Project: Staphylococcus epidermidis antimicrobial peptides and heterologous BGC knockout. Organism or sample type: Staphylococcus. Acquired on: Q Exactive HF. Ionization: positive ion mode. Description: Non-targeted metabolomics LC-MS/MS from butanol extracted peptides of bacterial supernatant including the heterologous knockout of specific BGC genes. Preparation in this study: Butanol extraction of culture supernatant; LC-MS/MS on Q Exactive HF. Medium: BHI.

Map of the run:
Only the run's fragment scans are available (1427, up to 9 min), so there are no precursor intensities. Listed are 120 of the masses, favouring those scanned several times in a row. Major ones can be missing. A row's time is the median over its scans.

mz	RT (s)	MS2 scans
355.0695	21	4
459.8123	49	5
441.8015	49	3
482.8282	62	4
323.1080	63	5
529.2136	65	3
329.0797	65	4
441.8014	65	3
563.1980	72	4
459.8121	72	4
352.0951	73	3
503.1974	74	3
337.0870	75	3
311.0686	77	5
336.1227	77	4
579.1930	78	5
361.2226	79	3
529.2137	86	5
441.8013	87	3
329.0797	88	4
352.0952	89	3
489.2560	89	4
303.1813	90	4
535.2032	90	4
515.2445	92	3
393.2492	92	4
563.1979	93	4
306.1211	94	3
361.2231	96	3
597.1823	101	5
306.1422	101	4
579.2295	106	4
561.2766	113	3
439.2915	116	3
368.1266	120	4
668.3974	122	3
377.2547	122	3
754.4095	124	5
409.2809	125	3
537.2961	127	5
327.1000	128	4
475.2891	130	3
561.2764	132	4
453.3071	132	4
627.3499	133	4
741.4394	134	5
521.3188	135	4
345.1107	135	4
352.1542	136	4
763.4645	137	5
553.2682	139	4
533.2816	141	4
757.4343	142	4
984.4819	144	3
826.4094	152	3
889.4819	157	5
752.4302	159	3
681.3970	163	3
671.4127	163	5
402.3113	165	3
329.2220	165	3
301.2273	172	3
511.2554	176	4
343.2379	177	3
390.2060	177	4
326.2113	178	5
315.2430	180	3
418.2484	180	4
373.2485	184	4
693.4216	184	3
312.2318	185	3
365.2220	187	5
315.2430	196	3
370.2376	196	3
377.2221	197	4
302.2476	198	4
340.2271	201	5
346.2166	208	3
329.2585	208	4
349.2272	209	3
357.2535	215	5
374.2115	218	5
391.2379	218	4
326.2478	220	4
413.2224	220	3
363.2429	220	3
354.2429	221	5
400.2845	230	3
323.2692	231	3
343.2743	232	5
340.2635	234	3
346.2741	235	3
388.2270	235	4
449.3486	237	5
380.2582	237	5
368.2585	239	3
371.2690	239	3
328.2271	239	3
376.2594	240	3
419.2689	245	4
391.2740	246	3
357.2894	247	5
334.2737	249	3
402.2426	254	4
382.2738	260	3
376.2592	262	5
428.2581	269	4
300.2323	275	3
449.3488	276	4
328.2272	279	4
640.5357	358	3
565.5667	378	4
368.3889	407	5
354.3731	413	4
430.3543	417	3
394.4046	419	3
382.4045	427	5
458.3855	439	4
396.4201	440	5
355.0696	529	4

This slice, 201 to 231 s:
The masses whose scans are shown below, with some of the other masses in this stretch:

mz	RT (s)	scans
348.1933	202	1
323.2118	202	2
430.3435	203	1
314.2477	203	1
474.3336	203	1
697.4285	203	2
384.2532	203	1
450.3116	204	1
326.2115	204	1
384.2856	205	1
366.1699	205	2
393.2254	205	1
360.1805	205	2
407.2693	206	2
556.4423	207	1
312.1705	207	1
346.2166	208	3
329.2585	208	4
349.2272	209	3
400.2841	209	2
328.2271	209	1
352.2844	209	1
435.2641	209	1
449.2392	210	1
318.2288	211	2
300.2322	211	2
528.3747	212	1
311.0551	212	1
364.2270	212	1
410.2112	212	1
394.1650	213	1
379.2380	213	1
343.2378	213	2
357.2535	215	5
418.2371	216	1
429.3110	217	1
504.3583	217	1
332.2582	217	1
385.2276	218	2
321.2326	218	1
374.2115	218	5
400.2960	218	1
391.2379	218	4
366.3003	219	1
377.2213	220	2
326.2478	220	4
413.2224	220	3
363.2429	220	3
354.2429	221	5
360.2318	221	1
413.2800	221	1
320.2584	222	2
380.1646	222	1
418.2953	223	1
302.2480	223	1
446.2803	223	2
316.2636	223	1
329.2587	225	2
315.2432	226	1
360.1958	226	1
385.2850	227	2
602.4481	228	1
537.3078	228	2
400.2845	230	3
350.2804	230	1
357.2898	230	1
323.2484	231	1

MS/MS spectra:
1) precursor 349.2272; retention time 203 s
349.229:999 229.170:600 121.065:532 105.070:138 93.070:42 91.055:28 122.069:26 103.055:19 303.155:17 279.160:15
The ion is C23H29N2O+. Estimated probability 0.94.
Annotated peaks: 91.055: C7H7+ | 93.070: C7H9+ | 105.070: C8H9+ | 121.065: C8H9O+ | 229.170: C15H21N2+ | 349.229: C23H29N2O+ (precursor)

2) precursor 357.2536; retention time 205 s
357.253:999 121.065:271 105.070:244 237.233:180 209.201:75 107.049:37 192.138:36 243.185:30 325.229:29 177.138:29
The ion is C22H33N2O2+. Estimated probability 0.97.
Annotated peaks: 105.070: C8H9+ | 107.049: C7H7O+ | 121.065: C8H9O+ | 209.201: C13H25N2+ | 237.233: C15H29N2+ | 325.229: C21H29N2O+ (CH4O lost) | 357.253: C22H33N2O2+ (precursor)

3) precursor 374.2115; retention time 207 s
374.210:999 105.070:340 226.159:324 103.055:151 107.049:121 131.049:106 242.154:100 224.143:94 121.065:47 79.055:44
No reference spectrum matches. Candidate ion formulas, none certain: C25H28NO2+ 0.89. Assuming C25H28NO2+: fragments: 242.154 C16H20NO+, 226.159 C16H20N+, 224.143 C16H18N+, 131.049 C9H7O+, 121.065 C8H9O+, 107.049 C7H7O+, 105.070 C8H9+, 103.055 C8H7+, 79.055 C6H7+.

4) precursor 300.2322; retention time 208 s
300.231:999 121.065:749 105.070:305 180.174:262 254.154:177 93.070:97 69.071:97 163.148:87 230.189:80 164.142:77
The ion is C20H30NO+. Estimated probability 0.99.
Annotated peaks: 69.071: C5H9+ | 93.070: C7H9+ | 105.070: C8H9+ | 121.065: C8H9O+ | 163.148: C12H19+ | 180.174: C12H22N+ | 300.231: C20H30NO+ (precursor)

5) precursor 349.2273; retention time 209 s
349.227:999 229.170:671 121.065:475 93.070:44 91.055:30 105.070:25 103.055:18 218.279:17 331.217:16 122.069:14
The ion is C23H29N2O+. Estimated probability 0.94.
Annotated peaks: 91.055: C7H7+ | 93.070: C7H9+ | 121.065: C8H9O+ | 229.170: C15H21N2+ | 349.227: C23H29N2O+ (precursor)

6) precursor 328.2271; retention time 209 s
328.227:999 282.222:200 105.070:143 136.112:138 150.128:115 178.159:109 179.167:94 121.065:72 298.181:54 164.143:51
The ion is C21H30NO2+. Estimated probability 1.00. Likely class: Carboxylic acids and derivatives.
Annotated peaks: 105.070: C8H9+ | 121.065: C8H9O+ | 136.112: C9H14N+ | 150.128: C10H16N+ | 164.143: C11H18N+ | 178.159: C12H20N+ | 282.222: C20H28N+ (CH2O2 lost) | 298.181: C19H24NO2+ (C2H6 lost) | 328.227: C21H30NO2+ (precursor)

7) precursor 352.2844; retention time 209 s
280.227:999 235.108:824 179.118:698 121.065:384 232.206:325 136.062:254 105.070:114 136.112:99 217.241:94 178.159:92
The ion is C21H38NO3+. Estimated probability 0.97.
Annotated peaks: 105.070: C8H9+ | 121.065: C8H9O+ | 136.112: C9H14N+ | 178.159: C12H20N+ | 232.206: C16H26N+ | 280.227: C17H30NO2+ (C4H8O lost)

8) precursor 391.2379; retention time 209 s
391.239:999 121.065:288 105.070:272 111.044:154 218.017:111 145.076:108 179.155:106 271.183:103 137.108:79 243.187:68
Best ion formula, uncertain: C25H31N2O2+. Estimated probability 0.55.
Annotated peaks: 105.070: C8H9+ | 111.044: C6H7O2+ | 121.065: C8H9O+ | 137.108: C8H13N2+ | 145.076: C9H9N2+ | 179.155: C11H19N2+ | 243.187: C16H23N2+ | 391.239: C25H31N2O2+ (precursor)

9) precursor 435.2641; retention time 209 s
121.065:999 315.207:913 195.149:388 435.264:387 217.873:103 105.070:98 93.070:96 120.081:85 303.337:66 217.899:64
The ion is C27H35N2O3+. Estimated probability 0.99.
Annotated peaks: 93.070: C7H9+ | 105.070: C8H9+ | 120.081: C8H10N+ | 121.065: C8H9O+ | 195.149: C11H19N2O+ | 315.207: C19H27N2O2+ | 435.264: C27H35N2O3+ (precursor)

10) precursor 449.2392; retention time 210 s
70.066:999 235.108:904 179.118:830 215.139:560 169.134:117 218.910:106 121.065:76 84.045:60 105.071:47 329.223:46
Likely formula C22H32N4O6 ([M+H]+, ion C22H33N4O6+). Estimated probability 0.94.
Annotated peaks: 70.066: C4H8N+ | 84.045: C4H6NO+ | 105.071: C8H9+ | 121.065: C8H9O+ | 169.134: C9H17N2O+ | 179.118: C10H15N2O+ | 215.139: C10H19N2O3+ | 235.108: C12H15N2O3+ | 329.223: C20H29N2O2+

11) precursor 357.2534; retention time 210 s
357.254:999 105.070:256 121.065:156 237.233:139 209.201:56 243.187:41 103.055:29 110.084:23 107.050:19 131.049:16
The ion is C22H33N2O2+. Estimated probability 0.97.
Annotated peaks: 103.055: C8H7+ | 105.070: C8H9+ | 107.050: C7H7O+ | 121.065: C8H9O+ | 131.049: C9H7O+ | 209.201: C13H25N2+ | 237.233: C15H29N2+ | 357.254: C22H33N2O2+ (precursor)

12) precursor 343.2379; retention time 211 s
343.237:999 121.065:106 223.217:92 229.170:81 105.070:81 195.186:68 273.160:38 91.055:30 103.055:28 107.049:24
The ion is C21H31N2O2+. Estimated probability 0.98.
Annotated peaks: 91.055: C7H7+ | 103.055: C8H7+ | 105.070: C8H9+ | 107.049: C7H7O+ | 121.065: C8H9O+ | 195.186: C12H23N2+ | 223.217: C14H27N2+ | 229.170: C15H21N2+ | 273.160: C16H21N2O2+ (C5H10 lost) | 343.237: C21H31N2O2+ (precursor)

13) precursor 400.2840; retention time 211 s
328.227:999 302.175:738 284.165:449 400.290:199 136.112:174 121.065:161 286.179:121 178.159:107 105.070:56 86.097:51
The ion is C25H38NO3+. Estimated probability 0.99. Likely class: Carboxylic acids and derivatives.
Annotated peaks: 86.097: C5H12N+ | 105.070: C8H9+ | 121.065: C8H9O+ | 136.112: C9H14N+ | 178.159: C12H20N+ | 284.165: C18H22NO2+ | 302.175: C18H24NO3+ (C7H14 lost) | 328.227: C21H30NO2+ (C4H8O lost) | 400.290: C25H38NO3+ (precursor)

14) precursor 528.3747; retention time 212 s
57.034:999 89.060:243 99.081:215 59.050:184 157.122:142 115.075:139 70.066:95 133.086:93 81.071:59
Likely formula C25H50O10 ([M+NH4]+, ion C25H54NO10+). Estimated probability 0.88. Likely class: Organooxygen compounds.
Annotated peaks: 57.034: C3H5O+ | 59.050: C3H7O+ | 81.071: C6H9+ | 89.060: C4H9O2+ | 99.081: C6H11O+ | 115.075: C6H11O2+ | 133.086: C6H13O3+ | 157.122: C9H17O2+
Structure candidates for C25H50O10 [M+NH4]+, most likely first: C=CCOCC(C)OCC(C)OCC(C)OCC(C)OCCOCCOCCOCCOCCO (in silico) 18% | none of these 82%

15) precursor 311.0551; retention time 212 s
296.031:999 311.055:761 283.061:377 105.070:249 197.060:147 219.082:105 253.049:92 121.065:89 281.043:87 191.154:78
Likely formula C17H10O6 ([M+H]+, ion C17H11O6+). Estimated probability 0.83.
Annotated peaks: 197.060: C13H9O2+ | 283.061: C16H11O5+ (CO lost) | 311.055: C17H11O6+ (precursor)
Structure candidates, most likely first: COc1ccc2c(c1)oc(=O)c1c2oc2ccc3c(c21)OCO3 as [M+H]+ 37% | COc1ccc2c(c1)oc1c3cc4c(cc3oc(=O)c21)OCO4 as [M+H]+ 11% | Boeravinone O, COc1cc(O)c2c(=O)c3c(oc2c1)C(O)Oc1c(O)cccc1-3 as [M+H-H2O]+ 11% | COc1cc2oc3c(c(=O)c2c(O)c1O)-c1ccccc1OC3O as [M+H-H2O]+ 7% | none of these 34%

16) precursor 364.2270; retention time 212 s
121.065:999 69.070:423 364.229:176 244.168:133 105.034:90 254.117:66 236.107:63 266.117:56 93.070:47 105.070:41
The ion is C24H30NO2+. This ion alone may not settle the call. Estimated probability 0.95.
Annotated peaks: 69.070: C5H9+ | 93.070: C7H9+ | 105.034: C7H5O+ | 105.070: C8H9+ | 121.065: C8H9O+ | 236.107: C16H14NO+ | 254.117: C16H16NO2+ | 364.229: C24H30NO2+ (precursor)

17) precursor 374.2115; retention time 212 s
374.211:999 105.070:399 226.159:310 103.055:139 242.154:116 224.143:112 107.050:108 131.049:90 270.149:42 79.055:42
The ion is C25H28NO2+. Estimated probability 0.99.
Annotated peaks: 79.055: C6H7+ | 103.055: C8H7+ | 105.070: C8H9+ | 107.050: C7H7O+ | 131.049: C9H7O+ | 224.143: C16H18N+ | 226.159: C16H20N+ | 242.154: C16H20NO+ | 270.149: C17H20NO2+ | 374.211: C25H28NO2+ (precursor)

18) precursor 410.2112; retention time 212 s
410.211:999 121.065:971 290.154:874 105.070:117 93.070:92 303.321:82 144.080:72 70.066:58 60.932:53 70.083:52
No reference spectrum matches. No confident formula. Fragments with one fitting formula: 121.065 C8H9O+, 105.070 C8H9+, 93.070 C7H9+.

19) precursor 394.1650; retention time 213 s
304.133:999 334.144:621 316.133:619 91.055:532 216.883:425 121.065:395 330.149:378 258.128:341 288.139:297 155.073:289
Likely formula C23H23NO5 ([M+H]+, ion C23H24NO5+). Estimated probability 0.73.
Annotated peaks: 91.055: C7H7+ | 121.065: C8H9O+ | 155.073: C11H9N+• | 258.128: C19H16N+ | 288.139: C20H18NO+ | 304.133: C20H18NO2+ (C3H6O3 lost) | 316.133: C21H18NO2+ (C2H6O3 lost) | 330.149: C22H20NO2+ (CH2O2 + H2O lost) | 334.144: C21H20NO3+ (C2H4O2 lost)

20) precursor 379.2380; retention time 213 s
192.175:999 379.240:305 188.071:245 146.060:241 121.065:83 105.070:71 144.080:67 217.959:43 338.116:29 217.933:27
The ion is C24H31N2O2+. Estimated probability 0.99. Likely class: Indoles and derivatives.
Annotated peaks: 105.070: C8H9+ | 121.065: C8H9O+ | 144.080: C10H10N+ | 146.060: C9H8NO+ | 188.071: C11H10NO2+ | 192.175: C13H22N+ | 379.240: C24H31N2O2+ (precursor)

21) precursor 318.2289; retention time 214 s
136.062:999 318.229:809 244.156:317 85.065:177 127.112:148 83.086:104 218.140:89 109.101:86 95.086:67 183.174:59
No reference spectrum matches. Candidate ion formulas, none certain: C17H28N5O+ 0.37. Fragments with one fitting formula: 136.062 C5H6N5+, 127.112 C8H15O+, 109.101 C8H13+, 95.086 C7H11+, 85.065 C5H9O+, 83.086 C6H11+.

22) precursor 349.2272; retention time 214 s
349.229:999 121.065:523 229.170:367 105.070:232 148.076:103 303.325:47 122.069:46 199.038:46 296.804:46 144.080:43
The ion is C23H29N2O+. Estimated probability 0.94.
Annotated peaks: 105.070: C8H9+ | 121.065: C8H9O+ | 144.080: C10H10N+ | 148.076: C9H10NO+ | 229.170: C15H21N2+ | 349.229: C23H29N2O+ (precursor)

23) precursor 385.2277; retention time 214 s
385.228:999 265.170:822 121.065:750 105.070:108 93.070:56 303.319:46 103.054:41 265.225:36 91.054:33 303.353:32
The ion is C26H29N2O+. Estimated probability 0.96.
Annotated peaks: 93.070: C7H9+ | 103.054: C8H7+ | 105.070: C8H9+ | 121.065: C8H9O+ | 265.170: C18H21N2+ | 385.228: C26H29N2O+ (precursor)

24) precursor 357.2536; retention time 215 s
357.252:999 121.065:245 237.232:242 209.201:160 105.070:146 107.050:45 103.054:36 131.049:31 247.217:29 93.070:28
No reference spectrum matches. No confident formula. Fragments with one fitting formula: 121.065 C8H9O+, 107.050 C7H7O+, 105.070 C8H9+, 103.054 C8H7+, 93.070 C7H9+.

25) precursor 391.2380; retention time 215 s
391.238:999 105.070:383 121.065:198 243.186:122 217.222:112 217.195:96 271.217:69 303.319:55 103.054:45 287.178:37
The ion is C25H31N2O2+. This ion alone may not settle the call. Estimated probability 0.97.
Annotated peaks: 103.054: C8H7+ | 105.070: C8H9+ | 121.065: C8H9O+ | 217.195: C16H25+ | 243.186: C16H23N2+ | 271.217: C18H27N2+ | 391.238: C25H31N2O2+ (precursor)

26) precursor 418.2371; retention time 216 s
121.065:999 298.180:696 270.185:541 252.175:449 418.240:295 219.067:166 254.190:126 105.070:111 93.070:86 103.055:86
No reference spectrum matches. No confident formula. Fragments with one fitting formula: 121.065 C8H9O+, 105.070 C8H9+, 103.055 C8H7+, 93.070 C7H9+.

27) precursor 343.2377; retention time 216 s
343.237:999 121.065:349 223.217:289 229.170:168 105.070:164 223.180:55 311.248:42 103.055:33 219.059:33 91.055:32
The ion is C21H31N2O2+. Estimated probability 0.98.
Annotated peaks: 91.055: C7H7+ | 103.055: C8H7+ | 105.070: C8H9+ | 121.065: C8H9O+ | 223.217: C14H27N2+ | 229.170: C15H21N2+ | 343.237: C21H31N2O2+ (precursor)

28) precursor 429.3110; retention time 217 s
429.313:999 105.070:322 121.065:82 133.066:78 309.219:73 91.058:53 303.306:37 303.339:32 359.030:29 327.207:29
Best ion formula, uncertain: C26H41N2O3+. Estimated probability 0.82.
Annotated peaks: 105.070: C8H9+ | 121.065: C8H9O+ | 133.066: C9H9O+ | 303.306: C22H39+ | 309.219: C17H29N2O3+ | 327.207: C20H27N2O2+ | 429.313: C26H41N2O3+ (precursor)

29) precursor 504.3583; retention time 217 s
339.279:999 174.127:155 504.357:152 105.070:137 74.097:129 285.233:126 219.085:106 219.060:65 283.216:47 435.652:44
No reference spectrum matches. No confident formula. Fragments with one fitting formula: 105.070 C8H9+, 74.097 C4H12N+.

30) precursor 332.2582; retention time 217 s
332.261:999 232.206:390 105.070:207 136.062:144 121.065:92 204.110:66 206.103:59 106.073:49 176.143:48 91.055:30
Likely formula C21H33NO2 ([M+H]+, ion C21H34NO2+). Estimated probability 0.81.
Annotated peaks: 91.055: C7H7+ | 105.070: C8H9+ | 121.065: C8H9O+ | 176.143: C12H18N+ | 232.206: C16H26N+ | 332.261: C21H34NO2+ (precursor)

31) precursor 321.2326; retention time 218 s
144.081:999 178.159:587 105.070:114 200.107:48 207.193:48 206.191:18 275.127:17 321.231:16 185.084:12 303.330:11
Best ion formula, uncertain: C22H29N2+. Estimated probability 0.80.
Annotated peaks: 105.070: C8H9+ | 144.081: C10H10N+ | 178.159: C12H20N+ | 321.231: C22H29N2+ (precursor)

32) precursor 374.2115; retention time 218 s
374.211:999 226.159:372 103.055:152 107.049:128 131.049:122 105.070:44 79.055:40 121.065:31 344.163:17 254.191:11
The ion is C25H28NO2+. Estimated probability 0.99.
Annotated peaks: 79.055: C6H7+ | 103.055: C8H7+ | 105.070: C8H9+ | 107.049: C7H7O+ | 121.065: C8H9O+ | 131.049: C9H7O+ | 226.159: C16H20N+ | 374.211: C25H28NO2+ (precursor)

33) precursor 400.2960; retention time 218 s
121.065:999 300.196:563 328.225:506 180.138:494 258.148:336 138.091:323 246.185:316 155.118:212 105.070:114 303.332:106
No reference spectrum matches. No confident formula. Fragments with one fitting formula: 155.118 C8H15N2O+, 138.091 C8H12NO+, 121.065 C8H9O+, 105.070 C8H9+.

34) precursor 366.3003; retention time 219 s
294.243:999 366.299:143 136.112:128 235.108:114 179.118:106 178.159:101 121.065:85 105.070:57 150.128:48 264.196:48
The ion is C22H40NO3+. Estimated probability 0.99.
Annotated peaks: 105.070: C8H9+ | 121.065: C8H9O+ | 136.112: C9H14N+ | 150.128: C10H16N+ | 178.159: C12H20N+ | 264.196: C16H26NO2+ | 294.243: C18H32NO2+ (C4H8O lost) | 366.299: C22H40NO3+ (precursor)

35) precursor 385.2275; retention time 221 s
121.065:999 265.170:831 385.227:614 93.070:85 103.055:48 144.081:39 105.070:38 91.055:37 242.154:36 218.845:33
The ion is C26H29N2O+. Estimated probability 0.96.
Annotated peaks: 93.070: C7H9+ | 103.055: C8H7+ | 121.065: C8H9O+ | 265.170: C18H21N2+ | 385.227: C26H29N2O+ (precursor)

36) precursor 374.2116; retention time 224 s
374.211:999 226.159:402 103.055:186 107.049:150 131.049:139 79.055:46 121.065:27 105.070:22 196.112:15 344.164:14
The ion is C25H28NO2+. Estimated probability 0.99.
Annotated peaks: 79.055: C6H7+ | 103.055: C8H7+ | 105.070: C8H9+ | 107.049: C7H7O+ | 121.065: C8H9O+ | 131.049: C9H7O+ | 226.159: C16H20N+ | 374.211: C25H28NO2+ (precursor)

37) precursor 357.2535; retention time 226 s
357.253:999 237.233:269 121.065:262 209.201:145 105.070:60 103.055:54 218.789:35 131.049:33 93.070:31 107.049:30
The ion is C22H33N2O2+. Estimated probability 0.97.
Annotated peaks: 93.070: C7H9+ | 103.055: C8H7+ | 105.070: C8H9+ | 107.049: C7H7O+ | 121.065: C8H9O+ | 131.049: C9H7O+ | 209.201: C13H25N2+ | 237.233: C15H29N2+ | 357.253: C22H33N2O2+ (precursor)

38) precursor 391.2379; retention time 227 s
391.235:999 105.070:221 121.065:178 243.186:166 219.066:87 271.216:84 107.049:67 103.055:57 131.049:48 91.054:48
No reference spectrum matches. Candidate ion formulas, none certain: C25H31N2O2+ 0.81. The first would be C25H30N2O2 as [M+H]+. Assuming C25H31N2O2+: assigned ions: 243.186 C16H23N2+, 131.049 C9H7O+, 121.065 C8H9O+, 107.049 C7H7O+, 105.070 C8H9+, 103.055 C8H7+, 91.054 C7H7+.

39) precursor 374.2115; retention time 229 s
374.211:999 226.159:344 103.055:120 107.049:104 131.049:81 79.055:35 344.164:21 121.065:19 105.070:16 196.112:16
The ion is C25H28NO2+. Estimated probability 0.99.
Annotated peaks: 79.055: C6H7+ | 103.055: C8H7+ | 105.070: C8H9+ | 107.049: C7H7O+ | 121.065: C8H9O+ | 131.049: C9H7O+ | 196.112: C14H14N+ | 226.159: C16H20N+ | 374.211: C25H28NO2+ (precursor)

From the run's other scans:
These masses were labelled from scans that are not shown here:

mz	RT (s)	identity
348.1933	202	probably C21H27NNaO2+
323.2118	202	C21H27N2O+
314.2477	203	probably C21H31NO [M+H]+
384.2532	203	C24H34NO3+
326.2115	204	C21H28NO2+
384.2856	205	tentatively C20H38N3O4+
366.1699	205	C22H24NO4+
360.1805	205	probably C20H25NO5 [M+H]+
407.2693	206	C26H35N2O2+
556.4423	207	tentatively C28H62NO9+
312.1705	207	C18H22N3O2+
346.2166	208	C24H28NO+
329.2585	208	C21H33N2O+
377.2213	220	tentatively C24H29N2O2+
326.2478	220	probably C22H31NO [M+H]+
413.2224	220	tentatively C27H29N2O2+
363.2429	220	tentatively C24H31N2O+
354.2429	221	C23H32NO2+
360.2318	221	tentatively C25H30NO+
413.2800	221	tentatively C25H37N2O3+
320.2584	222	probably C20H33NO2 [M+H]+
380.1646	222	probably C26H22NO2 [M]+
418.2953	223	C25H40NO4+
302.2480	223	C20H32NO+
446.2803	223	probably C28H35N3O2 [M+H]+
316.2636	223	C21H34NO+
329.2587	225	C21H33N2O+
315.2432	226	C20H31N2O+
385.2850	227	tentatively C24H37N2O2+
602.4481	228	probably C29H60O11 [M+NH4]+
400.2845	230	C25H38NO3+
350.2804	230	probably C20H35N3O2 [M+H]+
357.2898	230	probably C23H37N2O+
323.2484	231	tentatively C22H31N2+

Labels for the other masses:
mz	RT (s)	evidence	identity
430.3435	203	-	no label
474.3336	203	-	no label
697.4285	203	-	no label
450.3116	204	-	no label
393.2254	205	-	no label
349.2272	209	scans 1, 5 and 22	C23H29N2O+
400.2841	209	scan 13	C25H38NO3+
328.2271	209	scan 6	C21H30NO2+
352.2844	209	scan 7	C21H38NO3+
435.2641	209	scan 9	C27H35N2O3+
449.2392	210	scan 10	probably C22H32N4O6 [M+H]+
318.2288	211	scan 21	no label
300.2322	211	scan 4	C20H30NO+
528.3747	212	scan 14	probably C25H50O10 [M+NH4]+
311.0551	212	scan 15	probably C17H10O6 [M+H]+
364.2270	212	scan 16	probably C24H30NO2+
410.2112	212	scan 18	no label
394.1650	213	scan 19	probably C23H23NO5 [M+H]+
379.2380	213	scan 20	C24H31N2O2+
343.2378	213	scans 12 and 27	C21H31N2O2+
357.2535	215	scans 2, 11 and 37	C22H33N2O2+
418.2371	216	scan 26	no label
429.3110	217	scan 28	tentatively C26H41N2O3+
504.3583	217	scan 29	no label
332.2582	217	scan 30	probably C21H33NO2 [M+H]+
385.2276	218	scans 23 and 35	C26H29N2O+
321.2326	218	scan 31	tentatively C22H29N2+
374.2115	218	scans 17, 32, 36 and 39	C25H28NO2+
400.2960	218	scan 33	no label
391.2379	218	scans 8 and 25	tentatively C25H31N2O2+
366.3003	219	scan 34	C22H40NO3+
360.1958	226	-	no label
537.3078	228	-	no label